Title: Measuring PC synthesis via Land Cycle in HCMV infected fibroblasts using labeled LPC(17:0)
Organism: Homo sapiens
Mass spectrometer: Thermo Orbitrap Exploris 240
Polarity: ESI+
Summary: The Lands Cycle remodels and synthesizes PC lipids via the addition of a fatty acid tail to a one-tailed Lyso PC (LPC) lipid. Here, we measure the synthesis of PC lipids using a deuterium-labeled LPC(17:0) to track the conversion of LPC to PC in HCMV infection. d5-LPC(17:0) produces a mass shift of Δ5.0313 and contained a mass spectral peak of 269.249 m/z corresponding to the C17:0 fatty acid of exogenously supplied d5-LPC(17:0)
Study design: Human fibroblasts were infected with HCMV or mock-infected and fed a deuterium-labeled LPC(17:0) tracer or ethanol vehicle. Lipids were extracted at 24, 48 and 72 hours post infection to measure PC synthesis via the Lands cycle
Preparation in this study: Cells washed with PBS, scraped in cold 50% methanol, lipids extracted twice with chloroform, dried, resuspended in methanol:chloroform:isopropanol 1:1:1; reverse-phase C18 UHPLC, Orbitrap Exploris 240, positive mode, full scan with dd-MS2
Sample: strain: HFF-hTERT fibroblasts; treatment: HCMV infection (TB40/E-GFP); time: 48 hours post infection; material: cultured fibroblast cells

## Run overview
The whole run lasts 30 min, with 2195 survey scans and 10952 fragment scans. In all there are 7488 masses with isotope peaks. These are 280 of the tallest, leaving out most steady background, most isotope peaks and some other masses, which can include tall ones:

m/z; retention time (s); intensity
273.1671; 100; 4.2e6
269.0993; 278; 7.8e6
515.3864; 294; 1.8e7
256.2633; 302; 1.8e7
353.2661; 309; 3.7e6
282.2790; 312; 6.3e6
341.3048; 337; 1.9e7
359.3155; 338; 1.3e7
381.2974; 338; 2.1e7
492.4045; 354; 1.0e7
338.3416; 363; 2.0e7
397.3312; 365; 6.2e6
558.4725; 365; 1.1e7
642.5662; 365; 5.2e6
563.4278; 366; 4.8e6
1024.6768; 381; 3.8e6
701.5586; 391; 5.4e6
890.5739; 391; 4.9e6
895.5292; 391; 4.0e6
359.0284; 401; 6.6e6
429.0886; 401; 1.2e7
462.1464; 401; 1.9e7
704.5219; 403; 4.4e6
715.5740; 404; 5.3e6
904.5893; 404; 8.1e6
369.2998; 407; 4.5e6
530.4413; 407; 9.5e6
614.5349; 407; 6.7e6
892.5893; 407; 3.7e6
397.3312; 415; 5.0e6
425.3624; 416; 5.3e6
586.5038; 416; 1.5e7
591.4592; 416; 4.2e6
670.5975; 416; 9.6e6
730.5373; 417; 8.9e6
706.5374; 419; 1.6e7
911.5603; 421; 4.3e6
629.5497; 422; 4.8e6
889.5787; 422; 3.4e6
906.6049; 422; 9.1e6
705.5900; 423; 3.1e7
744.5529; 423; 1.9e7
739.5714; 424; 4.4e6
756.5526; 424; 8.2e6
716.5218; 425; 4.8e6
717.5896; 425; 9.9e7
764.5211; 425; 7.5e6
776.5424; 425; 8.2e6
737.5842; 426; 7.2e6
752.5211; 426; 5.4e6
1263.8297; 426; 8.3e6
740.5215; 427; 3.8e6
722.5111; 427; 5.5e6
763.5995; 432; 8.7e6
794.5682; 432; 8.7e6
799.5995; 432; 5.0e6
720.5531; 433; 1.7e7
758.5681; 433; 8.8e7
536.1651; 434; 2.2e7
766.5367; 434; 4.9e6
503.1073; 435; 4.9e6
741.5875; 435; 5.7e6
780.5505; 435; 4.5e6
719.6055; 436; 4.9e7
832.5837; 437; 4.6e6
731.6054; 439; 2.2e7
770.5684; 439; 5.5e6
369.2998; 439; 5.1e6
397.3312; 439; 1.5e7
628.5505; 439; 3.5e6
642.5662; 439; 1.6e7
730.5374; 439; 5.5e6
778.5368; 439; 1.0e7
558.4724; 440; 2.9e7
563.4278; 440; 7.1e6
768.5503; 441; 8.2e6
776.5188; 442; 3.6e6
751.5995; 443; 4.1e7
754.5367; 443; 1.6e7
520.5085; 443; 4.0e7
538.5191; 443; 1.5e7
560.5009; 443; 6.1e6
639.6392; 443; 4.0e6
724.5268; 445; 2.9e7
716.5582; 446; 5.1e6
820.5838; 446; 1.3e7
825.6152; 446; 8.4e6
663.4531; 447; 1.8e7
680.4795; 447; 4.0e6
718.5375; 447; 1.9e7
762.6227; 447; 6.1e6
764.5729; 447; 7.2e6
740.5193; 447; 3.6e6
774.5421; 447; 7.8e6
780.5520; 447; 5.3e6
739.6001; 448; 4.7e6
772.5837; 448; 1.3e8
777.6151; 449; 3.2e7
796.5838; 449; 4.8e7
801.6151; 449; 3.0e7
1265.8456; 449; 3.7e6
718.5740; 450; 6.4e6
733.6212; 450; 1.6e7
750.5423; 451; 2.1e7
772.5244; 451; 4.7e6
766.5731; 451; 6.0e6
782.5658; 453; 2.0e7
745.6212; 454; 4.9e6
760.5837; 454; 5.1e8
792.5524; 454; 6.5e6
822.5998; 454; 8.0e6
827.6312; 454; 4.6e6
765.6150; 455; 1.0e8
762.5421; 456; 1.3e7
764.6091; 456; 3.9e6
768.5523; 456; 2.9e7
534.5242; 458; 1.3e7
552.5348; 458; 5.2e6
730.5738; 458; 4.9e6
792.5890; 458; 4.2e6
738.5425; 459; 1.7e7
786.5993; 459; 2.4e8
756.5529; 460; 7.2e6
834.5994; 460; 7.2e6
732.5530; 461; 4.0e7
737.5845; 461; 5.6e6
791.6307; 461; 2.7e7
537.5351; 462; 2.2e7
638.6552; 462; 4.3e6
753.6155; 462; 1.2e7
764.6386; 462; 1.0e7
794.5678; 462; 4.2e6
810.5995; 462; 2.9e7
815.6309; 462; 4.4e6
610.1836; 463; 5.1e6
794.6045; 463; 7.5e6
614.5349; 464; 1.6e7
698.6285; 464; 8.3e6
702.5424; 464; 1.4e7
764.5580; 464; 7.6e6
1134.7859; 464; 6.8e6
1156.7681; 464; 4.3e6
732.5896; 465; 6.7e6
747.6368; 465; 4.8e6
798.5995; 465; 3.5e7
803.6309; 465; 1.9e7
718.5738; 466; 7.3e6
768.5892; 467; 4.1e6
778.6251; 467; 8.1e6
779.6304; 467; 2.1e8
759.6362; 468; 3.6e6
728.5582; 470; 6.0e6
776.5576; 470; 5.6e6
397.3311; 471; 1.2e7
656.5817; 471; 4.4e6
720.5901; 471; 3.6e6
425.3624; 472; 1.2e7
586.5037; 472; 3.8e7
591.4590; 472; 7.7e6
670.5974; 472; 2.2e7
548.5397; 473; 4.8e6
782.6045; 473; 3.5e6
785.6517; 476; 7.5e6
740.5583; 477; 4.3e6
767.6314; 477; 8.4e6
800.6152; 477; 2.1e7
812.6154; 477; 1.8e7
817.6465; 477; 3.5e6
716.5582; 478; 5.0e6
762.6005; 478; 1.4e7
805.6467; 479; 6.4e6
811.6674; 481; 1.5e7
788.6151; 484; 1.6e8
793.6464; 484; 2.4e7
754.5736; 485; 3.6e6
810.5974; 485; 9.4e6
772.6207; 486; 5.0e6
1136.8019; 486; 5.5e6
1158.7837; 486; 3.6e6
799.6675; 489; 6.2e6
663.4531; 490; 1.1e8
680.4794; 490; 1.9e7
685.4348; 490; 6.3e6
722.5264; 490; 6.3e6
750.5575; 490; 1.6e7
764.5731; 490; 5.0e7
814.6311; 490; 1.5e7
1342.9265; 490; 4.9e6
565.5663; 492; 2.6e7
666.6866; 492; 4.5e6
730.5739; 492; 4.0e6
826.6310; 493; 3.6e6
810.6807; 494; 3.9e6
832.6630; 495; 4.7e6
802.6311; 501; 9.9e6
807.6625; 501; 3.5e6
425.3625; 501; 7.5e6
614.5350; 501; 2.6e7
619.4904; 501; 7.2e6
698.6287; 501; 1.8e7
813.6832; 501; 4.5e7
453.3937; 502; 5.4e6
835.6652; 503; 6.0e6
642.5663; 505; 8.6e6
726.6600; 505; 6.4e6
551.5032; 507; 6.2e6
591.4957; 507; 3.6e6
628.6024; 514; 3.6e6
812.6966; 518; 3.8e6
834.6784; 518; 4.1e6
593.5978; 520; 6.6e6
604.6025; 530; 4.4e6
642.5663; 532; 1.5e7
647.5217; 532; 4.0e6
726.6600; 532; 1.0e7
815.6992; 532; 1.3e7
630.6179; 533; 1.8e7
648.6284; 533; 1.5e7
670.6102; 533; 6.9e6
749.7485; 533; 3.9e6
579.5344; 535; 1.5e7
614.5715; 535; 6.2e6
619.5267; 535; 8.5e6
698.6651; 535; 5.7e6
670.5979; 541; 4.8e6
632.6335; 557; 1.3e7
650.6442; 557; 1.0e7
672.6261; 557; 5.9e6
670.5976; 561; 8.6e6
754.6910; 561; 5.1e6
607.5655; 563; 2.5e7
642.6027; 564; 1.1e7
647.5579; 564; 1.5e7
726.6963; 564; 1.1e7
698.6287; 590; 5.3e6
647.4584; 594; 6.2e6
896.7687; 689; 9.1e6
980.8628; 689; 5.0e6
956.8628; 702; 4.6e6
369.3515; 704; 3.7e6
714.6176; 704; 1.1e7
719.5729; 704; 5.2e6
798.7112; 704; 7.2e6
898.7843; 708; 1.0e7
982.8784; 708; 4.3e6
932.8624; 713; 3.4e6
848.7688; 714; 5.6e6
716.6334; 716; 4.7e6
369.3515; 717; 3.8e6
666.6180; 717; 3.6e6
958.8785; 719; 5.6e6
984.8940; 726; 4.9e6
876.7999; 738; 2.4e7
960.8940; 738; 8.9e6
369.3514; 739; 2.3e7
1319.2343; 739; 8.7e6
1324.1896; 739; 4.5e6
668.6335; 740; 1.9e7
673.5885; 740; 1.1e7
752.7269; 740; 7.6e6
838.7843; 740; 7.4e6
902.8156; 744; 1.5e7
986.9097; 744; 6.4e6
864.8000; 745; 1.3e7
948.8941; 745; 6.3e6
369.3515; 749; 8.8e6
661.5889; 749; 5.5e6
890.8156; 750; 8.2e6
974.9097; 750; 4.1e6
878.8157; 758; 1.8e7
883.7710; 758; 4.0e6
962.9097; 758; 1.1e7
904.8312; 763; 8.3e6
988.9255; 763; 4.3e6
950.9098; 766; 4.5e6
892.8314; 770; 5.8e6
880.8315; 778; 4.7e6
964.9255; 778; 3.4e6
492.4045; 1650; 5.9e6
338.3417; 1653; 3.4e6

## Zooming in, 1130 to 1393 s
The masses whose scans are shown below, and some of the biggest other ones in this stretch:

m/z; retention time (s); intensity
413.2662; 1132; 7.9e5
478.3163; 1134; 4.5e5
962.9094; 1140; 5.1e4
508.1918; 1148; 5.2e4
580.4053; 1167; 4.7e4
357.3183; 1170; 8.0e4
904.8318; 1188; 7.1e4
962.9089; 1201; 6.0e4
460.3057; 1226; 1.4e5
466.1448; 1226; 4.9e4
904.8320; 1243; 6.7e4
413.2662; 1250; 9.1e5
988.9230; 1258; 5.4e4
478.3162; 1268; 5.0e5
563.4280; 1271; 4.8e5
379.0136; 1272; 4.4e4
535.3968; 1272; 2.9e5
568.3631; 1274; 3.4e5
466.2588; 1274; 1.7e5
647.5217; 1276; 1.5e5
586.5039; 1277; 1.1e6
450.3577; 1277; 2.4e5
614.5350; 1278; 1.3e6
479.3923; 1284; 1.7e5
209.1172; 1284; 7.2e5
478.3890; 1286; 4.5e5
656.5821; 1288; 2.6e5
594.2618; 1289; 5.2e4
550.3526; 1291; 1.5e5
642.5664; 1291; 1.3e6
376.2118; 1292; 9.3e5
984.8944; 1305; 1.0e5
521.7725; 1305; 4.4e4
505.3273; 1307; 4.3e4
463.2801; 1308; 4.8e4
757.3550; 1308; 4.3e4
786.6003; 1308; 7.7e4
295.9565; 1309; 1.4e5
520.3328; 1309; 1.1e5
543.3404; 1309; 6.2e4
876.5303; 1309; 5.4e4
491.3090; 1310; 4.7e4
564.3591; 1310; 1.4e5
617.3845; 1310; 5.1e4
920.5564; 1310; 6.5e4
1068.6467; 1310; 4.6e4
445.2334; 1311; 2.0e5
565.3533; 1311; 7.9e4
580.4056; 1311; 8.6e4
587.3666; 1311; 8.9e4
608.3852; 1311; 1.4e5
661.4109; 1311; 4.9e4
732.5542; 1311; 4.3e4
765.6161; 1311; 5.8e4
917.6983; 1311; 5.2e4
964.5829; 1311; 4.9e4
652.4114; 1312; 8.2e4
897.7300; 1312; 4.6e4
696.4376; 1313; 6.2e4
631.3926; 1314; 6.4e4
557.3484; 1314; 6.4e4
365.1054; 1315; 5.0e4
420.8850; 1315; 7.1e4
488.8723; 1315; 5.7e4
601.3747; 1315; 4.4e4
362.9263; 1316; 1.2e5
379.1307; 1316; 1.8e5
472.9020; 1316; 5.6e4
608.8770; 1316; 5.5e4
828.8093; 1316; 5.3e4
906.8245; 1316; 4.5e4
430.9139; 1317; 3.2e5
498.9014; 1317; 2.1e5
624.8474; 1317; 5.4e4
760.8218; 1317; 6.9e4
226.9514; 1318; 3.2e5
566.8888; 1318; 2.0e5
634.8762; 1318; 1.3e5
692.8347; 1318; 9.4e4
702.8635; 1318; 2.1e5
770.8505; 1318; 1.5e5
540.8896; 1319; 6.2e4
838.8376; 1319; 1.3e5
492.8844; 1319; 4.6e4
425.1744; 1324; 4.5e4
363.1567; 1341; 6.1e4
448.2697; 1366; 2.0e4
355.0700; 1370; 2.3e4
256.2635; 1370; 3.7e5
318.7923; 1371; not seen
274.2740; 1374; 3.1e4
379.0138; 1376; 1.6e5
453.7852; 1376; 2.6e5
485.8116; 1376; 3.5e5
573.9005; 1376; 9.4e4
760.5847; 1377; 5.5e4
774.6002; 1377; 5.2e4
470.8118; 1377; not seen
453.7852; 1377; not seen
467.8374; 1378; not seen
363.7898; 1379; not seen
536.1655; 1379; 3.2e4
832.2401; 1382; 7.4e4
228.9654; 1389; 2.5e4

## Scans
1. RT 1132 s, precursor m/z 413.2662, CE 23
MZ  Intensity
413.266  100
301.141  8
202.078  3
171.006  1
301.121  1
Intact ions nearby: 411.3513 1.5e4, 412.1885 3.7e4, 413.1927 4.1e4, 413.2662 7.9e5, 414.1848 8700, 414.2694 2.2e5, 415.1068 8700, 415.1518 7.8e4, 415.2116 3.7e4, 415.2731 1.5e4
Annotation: [M+Na]+ of C24H38O4; a weak lead is Dioctyl Phthalate, CCCCCCCCOC(=O)c1ccccc1C(=O)OCCCCCCCC or something close to it. Likely class: Benzene and substituted derivatives.
Structure candidates for C24H38O4 [M+Na]+, most likely first: Dioctyl Phthalate, CCCCCCCCOC(=O)c1ccccc1C(=O)OCCCCCCCC 0.43 | Diisooctyl phthalate, CC(C)CCCCCOC(=O)c1ccccc1C(=O)OCCCCCC(C)C 0.09 | CCCCCCC(C)OC(=O)c1ccccc1C(=O)OC(C)CCCCCC 0.04 | not listed 0.44
Annotated peaks: 301.141: C16H22NaO4+ (C8H16 lost) | 413.266: C24H38NaO4+ precursor

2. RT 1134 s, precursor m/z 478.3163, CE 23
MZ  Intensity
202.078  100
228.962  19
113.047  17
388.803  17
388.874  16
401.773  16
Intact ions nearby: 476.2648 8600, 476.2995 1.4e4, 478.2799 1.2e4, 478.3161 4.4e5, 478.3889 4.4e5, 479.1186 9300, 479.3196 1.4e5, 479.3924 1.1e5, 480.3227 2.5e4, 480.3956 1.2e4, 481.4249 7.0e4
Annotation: Tentative formulas, best first: C27H44NO6+, score 0.28. The spectrum may be mixed.

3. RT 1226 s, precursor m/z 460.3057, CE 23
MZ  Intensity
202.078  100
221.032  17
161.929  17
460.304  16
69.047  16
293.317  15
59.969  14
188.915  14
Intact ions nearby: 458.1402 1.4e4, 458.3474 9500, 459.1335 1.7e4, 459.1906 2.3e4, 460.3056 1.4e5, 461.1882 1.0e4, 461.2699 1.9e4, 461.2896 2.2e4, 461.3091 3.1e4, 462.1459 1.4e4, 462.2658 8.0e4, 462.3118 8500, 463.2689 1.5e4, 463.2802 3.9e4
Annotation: Tentative formulas, best first: C27H42NO5+, score 0.25.

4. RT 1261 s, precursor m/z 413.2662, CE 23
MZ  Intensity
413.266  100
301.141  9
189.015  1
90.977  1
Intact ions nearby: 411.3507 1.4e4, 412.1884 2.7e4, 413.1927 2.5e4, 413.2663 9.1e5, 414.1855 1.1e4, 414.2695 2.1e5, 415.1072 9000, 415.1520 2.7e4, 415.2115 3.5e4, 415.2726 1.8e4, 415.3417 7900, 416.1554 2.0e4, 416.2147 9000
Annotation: Ion formula C24H38NaO4+; adduct and structure open. Likely class: Benzene and substituted derivatives.
Annotated peaks: 189.015: C8H6NaO4+ | 301.141: C16H22NaO4+ (C8H16 lost) | 413.266: C24H38NaO4+ precursor

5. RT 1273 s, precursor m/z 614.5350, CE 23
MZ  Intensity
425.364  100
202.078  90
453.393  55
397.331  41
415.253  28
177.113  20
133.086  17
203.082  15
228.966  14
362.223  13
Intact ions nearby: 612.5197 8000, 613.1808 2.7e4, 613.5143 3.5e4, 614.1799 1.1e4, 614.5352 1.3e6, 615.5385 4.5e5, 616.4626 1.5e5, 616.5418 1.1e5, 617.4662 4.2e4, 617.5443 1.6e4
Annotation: Ion formula C36H72NO6+; adduct and structure open.

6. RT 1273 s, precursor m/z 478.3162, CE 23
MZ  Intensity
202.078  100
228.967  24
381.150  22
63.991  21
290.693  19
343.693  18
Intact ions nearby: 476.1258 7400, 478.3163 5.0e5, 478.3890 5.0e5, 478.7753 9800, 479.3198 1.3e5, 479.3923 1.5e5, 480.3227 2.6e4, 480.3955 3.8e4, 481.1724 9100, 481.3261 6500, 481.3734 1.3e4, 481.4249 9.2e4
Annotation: Tentative formulas, best first: C27H44NO6+, score 0.11. The spectrum may be mixed.

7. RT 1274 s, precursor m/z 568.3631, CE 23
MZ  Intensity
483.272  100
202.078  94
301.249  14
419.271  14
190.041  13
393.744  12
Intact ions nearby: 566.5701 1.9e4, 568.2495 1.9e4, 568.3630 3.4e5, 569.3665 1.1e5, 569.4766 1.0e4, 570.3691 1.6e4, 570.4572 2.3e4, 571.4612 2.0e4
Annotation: Tentative composition C34H50NO6+. This scan alone may not settle the call.

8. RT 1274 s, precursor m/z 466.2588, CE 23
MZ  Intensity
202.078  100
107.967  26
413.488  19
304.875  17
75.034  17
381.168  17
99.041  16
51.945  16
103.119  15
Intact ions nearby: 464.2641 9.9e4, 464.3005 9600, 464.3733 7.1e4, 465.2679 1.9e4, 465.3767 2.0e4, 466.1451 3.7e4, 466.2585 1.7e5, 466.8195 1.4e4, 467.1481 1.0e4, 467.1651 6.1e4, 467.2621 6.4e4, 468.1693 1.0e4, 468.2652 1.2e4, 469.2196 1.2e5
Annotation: Tentative formulas, best first: C28H36NO5+, score 0.24.

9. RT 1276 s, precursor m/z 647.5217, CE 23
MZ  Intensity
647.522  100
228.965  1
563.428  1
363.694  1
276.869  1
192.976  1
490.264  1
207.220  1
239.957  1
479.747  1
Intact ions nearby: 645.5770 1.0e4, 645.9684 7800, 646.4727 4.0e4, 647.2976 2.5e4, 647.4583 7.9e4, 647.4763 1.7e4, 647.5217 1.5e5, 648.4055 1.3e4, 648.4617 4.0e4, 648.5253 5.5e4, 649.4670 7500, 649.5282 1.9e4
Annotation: Ion formula C38H72NaO6+; adduct and structure open. Another ion of the same compound would help confirm this.

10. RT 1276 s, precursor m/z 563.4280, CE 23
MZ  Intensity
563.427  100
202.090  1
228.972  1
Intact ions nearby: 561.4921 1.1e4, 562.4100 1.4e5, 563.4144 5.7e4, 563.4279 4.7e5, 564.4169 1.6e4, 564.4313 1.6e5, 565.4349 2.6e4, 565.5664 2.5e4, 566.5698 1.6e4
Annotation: Tentative composition C32H60NaO6+. This scan alone may not settle the call.

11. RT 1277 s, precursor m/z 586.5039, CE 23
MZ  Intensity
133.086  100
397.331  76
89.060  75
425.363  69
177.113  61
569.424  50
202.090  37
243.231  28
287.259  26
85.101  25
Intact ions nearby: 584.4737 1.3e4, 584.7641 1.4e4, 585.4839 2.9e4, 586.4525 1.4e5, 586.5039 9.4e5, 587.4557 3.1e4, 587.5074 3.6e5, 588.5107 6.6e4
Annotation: Tentative composition C34H68NO6+.
Annotated peaks: 85.101: C6H13+ | 243.231: C15H31O2+ | 287.259: C17H35O3+ | 397.331: C24H45O4+ (C10H23NO2 lost) | 425.363: C26H49O4+ (C8H19NO2 lost)

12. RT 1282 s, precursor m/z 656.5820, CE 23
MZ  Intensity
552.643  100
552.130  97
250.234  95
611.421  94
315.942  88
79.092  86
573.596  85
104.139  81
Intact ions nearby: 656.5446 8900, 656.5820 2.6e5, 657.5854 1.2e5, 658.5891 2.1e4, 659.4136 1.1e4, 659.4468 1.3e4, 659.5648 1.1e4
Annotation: Tentative composition C39H78NO6+. This scan alone may not settle the call. Some main peaks are unassigned, so the spectrum may be mixed.

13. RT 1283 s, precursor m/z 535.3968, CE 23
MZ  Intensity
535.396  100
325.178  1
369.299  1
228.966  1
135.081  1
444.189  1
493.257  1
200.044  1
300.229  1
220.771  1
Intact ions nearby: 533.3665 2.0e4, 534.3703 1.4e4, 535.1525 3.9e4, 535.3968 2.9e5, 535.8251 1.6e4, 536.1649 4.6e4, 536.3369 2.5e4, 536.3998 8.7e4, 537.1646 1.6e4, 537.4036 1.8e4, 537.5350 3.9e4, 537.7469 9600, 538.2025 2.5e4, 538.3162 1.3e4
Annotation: Tentative composition C30H56NaO6+. Another ion of the same compound would help confirm this.

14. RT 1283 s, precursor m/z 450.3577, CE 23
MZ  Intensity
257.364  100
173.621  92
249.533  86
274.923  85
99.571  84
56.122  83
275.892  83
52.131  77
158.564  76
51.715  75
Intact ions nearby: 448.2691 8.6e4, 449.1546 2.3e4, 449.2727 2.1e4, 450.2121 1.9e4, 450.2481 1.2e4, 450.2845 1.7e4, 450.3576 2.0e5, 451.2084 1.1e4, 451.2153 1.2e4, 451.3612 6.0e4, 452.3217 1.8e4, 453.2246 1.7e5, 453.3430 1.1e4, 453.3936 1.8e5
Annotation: Tentative composition C27H48NO4+. This scan alone may not settle the call. Some main peaks are unassigned, so the spectrum may be mixed.

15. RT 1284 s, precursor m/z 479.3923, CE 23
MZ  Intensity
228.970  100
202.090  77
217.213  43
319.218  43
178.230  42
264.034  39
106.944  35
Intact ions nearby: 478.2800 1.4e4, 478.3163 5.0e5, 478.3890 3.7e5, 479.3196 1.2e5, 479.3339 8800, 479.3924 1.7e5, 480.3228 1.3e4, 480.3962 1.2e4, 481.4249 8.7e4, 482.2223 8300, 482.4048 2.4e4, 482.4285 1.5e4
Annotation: Tentative composition C29H52NO4+. What was isolated is the M+1 isotope of that ion.

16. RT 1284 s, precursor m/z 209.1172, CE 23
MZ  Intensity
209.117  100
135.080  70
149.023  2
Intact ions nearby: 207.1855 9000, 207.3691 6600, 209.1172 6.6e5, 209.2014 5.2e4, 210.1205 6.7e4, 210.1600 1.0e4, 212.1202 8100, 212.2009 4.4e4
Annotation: Ion C12H17O3+, likely [M+H]+ of C12H16O3; structure open.
Annotated peaks: 135.080: C9H11O+ (C3H6O2 lost) | 209.117: C12H17O3+ precursor

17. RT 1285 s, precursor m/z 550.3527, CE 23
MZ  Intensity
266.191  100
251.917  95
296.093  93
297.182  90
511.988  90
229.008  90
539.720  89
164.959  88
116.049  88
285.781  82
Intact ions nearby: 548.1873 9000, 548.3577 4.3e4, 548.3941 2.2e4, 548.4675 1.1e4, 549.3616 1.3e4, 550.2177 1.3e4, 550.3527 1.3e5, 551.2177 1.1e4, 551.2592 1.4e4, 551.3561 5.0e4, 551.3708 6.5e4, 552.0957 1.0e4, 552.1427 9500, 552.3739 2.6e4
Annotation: Tentative composition C34H48NO5+. Another ion of the same compound would help confirm this.

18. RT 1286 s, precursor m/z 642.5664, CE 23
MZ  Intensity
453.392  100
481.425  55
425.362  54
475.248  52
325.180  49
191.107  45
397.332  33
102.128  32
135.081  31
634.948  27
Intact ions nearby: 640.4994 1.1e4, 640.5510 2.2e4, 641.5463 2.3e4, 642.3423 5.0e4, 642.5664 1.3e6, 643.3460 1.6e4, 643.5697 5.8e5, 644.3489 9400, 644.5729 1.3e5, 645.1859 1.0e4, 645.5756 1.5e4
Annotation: Ion formula C38H76NO6+; adduct and structure open.

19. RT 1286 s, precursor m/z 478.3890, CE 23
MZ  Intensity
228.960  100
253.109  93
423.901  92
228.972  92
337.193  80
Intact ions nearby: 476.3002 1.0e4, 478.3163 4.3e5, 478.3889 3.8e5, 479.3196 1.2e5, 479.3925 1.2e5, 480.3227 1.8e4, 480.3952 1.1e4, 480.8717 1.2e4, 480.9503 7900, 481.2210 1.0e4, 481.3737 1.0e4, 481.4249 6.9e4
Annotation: Tentative composition C29H52NO4+. Some main peaks are unassigned, so the spectrum may be mixed. The spectrum may be mixed.

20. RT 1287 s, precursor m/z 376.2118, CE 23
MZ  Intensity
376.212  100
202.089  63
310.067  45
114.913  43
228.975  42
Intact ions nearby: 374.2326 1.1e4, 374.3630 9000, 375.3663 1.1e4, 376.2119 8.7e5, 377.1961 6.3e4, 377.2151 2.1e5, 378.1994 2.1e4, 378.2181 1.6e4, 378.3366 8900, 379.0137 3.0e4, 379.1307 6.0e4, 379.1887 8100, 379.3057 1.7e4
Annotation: Tentative composition C21H30NO5+. This scan alone may not settle the call. Some main peaks are unassigned, so the spectrum may be mixed.

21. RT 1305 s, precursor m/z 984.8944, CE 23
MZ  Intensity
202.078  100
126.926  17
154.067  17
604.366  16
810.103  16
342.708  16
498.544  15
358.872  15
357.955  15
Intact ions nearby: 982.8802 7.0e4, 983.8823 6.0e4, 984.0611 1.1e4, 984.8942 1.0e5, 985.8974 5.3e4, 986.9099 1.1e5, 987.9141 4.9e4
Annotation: Tentative composition C63H118NO6+.

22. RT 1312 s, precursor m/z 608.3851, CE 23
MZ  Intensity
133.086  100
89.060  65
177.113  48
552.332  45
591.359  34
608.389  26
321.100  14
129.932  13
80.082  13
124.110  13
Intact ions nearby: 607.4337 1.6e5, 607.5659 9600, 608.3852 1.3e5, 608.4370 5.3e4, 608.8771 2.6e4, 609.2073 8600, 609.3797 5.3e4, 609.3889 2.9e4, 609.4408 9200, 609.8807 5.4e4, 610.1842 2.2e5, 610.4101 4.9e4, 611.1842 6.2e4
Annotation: Likely HO-PEG13-OH, OCCOCCOCCOCCOCCOCCOCCOCCOCCOCCOCCOCCOCCO (C26H54O14, [M+NH4]+). Likely class: Organooxygen compounds.
Structure candidates for C26H54O14 [M+NH4]+, most likely first: HO-PEG13-OH, OCCOCCOCCOCCOCCOCCOCCOCCOCCOCCOCCOCCOCCO 0.71 | not listed 0.29
Annotated peaks: 89.060: C4H9O2+ from *CCOCCO | 133.086: C6H13O3+ from *CCOCCOCCO | 177.113: C8H17O4+ from *CCOCCOCCOCCO | 591.359: C26H55O14+ (NH3 lost) | 608.389: C26H58NO14+ precursor

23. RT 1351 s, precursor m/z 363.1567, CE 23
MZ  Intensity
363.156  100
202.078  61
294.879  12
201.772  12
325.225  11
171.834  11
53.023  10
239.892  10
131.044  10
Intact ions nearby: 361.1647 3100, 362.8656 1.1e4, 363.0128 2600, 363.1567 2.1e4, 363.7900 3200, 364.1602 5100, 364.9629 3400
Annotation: Tentative composition C21H24NaO4+. Another ion of the same compound would help confirm this. Some main peaks are unassigned, so the spectrum may be mixed.

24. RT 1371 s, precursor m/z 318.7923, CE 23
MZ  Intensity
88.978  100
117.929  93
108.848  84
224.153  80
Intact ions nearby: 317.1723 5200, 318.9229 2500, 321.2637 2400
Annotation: Likely inorganic or metal-containing ion.

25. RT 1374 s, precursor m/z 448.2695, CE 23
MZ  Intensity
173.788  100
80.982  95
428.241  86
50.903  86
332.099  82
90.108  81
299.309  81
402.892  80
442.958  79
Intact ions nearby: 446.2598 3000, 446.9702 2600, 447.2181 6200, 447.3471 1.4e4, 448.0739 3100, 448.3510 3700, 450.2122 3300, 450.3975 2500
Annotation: Tentative composition C25H38NO6+. This scan alone may not settle the call. Some main peaks are unassigned, so the spectrum may be mixed.

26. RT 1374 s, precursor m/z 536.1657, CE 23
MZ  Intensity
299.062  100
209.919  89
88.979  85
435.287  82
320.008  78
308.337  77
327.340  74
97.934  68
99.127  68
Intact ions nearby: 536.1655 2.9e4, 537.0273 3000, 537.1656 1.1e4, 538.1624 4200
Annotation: Likely siloxane background ion. This scan alone may not settle the call.

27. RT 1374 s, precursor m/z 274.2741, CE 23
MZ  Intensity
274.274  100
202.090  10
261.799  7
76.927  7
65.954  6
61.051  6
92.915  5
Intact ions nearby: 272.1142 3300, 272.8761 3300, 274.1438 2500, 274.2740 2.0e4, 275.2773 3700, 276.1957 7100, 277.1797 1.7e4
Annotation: Tentative composition C16H36NO2+. This scan alone may not settle the call.

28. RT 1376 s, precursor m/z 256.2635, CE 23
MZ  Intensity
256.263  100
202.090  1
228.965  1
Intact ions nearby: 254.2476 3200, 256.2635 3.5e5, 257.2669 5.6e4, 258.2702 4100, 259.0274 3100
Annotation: Tentative composition C16H34NO+. Another ion of the same compound would help confirm this.

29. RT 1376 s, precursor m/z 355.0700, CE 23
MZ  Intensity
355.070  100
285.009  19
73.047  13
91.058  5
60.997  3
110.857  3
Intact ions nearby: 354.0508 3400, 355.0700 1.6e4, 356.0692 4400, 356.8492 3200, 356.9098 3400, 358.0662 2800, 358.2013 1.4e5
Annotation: Likely siloxane background ion. This scan alone may not settle the call.

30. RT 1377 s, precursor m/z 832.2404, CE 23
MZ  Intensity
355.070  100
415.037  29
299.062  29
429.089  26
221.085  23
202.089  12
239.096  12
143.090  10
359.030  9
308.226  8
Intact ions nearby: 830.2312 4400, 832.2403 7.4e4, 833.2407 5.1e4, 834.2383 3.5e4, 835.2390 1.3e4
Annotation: Likely siloxane background ion.

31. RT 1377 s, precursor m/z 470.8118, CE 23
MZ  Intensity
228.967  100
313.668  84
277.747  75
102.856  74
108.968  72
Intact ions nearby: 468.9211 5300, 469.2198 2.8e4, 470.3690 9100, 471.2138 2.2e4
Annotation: Likely inorganic or metal-containing ion.

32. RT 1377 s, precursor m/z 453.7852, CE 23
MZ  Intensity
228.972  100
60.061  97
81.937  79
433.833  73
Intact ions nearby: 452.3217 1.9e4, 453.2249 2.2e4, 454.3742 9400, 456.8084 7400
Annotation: Likely inorganic or metal-containing ion.

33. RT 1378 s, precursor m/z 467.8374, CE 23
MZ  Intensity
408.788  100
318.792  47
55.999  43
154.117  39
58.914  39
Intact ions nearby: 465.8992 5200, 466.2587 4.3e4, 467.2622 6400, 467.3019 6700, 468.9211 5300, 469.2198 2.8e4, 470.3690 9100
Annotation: Likely inorganic or metal-containing ion.

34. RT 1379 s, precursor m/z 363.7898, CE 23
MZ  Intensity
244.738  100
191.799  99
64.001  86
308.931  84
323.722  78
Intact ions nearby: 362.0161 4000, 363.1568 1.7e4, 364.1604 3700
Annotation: Likely inorganic or metal-containing ion.

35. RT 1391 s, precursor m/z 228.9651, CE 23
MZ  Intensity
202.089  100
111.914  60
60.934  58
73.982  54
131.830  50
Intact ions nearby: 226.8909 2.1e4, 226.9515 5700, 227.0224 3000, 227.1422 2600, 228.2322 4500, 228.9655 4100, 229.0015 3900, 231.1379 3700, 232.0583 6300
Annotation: Likely inorganic or metal-containing ion.

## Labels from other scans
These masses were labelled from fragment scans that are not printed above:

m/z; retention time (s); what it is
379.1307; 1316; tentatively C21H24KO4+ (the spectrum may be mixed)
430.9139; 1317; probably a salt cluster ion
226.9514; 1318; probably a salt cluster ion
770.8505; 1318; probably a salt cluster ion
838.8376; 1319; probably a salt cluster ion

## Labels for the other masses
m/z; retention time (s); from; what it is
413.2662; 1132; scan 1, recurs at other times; tentatively Dioctyl Phthalate or an isomer, C24H38O4 [M+Na]+, usually a lab contaminant (perhaps background, or a peak's tail)
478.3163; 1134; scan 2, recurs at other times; unknown (perhaps background, or a peak's tail)
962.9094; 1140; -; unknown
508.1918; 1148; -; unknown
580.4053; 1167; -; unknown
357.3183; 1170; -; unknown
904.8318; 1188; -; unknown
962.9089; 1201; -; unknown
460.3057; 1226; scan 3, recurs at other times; unknown (perhaps background, or a peak's tail)
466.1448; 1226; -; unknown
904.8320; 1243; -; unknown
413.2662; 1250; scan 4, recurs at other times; C24H38NaO4+ (perhaps background, or a peak's tail)
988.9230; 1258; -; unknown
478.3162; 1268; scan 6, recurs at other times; unknown (perhaps background, or a peak's tail)
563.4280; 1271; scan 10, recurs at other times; tentatively C32H60NaO6+ (perhaps background, or a peak's tail)
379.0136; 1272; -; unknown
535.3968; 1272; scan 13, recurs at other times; tentatively C30H56NaO6+ (perhaps background, or a peak's tail)
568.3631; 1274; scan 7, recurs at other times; tentatively C34H50NO6+ (perhaps background, or a peak's tail)
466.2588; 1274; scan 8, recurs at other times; unknown (perhaps background, or a peak's tail)
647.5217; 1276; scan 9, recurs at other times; probably C38H72NaO6+ (perhaps background, or a peak's tail)
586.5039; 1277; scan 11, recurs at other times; tentatively C34H68NO6+ (perhaps background, or a peak's tail)
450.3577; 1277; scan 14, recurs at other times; tentatively C27H48NO4+ (the spectrum may be mixed) (perhaps background, or a peak's tail)
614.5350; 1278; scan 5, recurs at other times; probably C36H72NO6+ (perhaps background, or a peak's tail)
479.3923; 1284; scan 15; perhaps an isotope peak of C29H52NO4+
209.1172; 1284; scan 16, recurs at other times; probably C12H16O3 [M+H]+ (perhaps background, or a peak's tail)
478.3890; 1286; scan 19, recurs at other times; tentatively C29H52NO4+ (the spectrum may be mixed) (perhaps background, or a peak's tail)
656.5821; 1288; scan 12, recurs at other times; tentatively C39H78NO6+ (the spectrum may be mixed) (perhaps background, or a peak's tail)
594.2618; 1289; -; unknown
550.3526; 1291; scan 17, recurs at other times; tentatively C34H48NO5+ (perhaps background, or a peak's tail)
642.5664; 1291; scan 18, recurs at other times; probably C38H76NO6+ (perhaps background, or a peak's tail)
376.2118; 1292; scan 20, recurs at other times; tentatively C21H30NO5+ (the spectrum may be mixed) (perhaps background, or a peak's tail)
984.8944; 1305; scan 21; tentatively C63H118NO6+
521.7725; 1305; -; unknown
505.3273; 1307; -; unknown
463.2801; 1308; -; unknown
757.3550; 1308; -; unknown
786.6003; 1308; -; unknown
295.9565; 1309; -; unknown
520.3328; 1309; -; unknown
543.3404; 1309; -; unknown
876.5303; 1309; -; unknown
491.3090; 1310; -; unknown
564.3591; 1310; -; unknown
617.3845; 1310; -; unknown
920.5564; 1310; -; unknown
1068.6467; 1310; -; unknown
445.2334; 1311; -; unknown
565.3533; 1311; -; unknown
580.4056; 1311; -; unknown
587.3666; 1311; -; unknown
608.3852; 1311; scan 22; likely HO-PEG13-OH, C26H54O14 [M+NH4]+, usually a lab contaminant
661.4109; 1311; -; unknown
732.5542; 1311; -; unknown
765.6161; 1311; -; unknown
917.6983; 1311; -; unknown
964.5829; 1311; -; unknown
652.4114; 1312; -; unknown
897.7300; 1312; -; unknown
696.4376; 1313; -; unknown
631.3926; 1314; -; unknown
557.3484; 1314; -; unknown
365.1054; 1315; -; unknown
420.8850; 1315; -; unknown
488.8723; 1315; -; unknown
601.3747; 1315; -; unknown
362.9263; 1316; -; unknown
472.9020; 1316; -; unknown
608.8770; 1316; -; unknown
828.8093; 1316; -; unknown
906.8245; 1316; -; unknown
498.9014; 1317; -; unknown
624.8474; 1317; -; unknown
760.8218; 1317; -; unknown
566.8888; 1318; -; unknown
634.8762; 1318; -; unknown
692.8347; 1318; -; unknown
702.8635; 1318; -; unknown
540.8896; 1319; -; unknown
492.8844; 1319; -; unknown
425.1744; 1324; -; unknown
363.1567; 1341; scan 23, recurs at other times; tentatively C21H24NaO4+ (the spectrum may be mixed) (perhaps background, or a peak's tail)
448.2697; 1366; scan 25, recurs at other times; tentatively C25H38NO6+ (the spectrum may be mixed) (perhaps background, or a peak's tail)
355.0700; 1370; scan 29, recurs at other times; probably a siloxane background ion (perhaps background, or a peak's tail)
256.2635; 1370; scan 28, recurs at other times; tentatively C16H34NO+ (perhaps background, or a peak's tail)
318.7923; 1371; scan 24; probably an inorganic or metal-containing ion (not in the survey scan, so doubtful)
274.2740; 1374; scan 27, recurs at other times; tentatively C16H36NO2+ (perhaps background, or a peak's tail)
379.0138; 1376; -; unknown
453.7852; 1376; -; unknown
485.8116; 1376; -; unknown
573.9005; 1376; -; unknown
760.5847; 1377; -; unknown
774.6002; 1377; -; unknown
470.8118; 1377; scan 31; probably an inorganic or metal-containing ion (not in the survey scan, so doubtful)
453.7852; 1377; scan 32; probably an inorganic or metal-containing ion (not in the survey scan, so doubtful)
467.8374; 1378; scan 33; probably an inorganic or metal-containing ion (not in the survey scan, so doubtful)
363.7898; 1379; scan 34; probably an inorganic or metal-containing ion (not in the survey scan, so doubtful)
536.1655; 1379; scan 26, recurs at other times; probably a siloxane background ion (perhaps background, or a peak's tail)
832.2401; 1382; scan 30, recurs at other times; probably a siloxane background ion (perhaps background, or a peak's tail)
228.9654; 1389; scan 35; probably an inorganic or metal-containing ion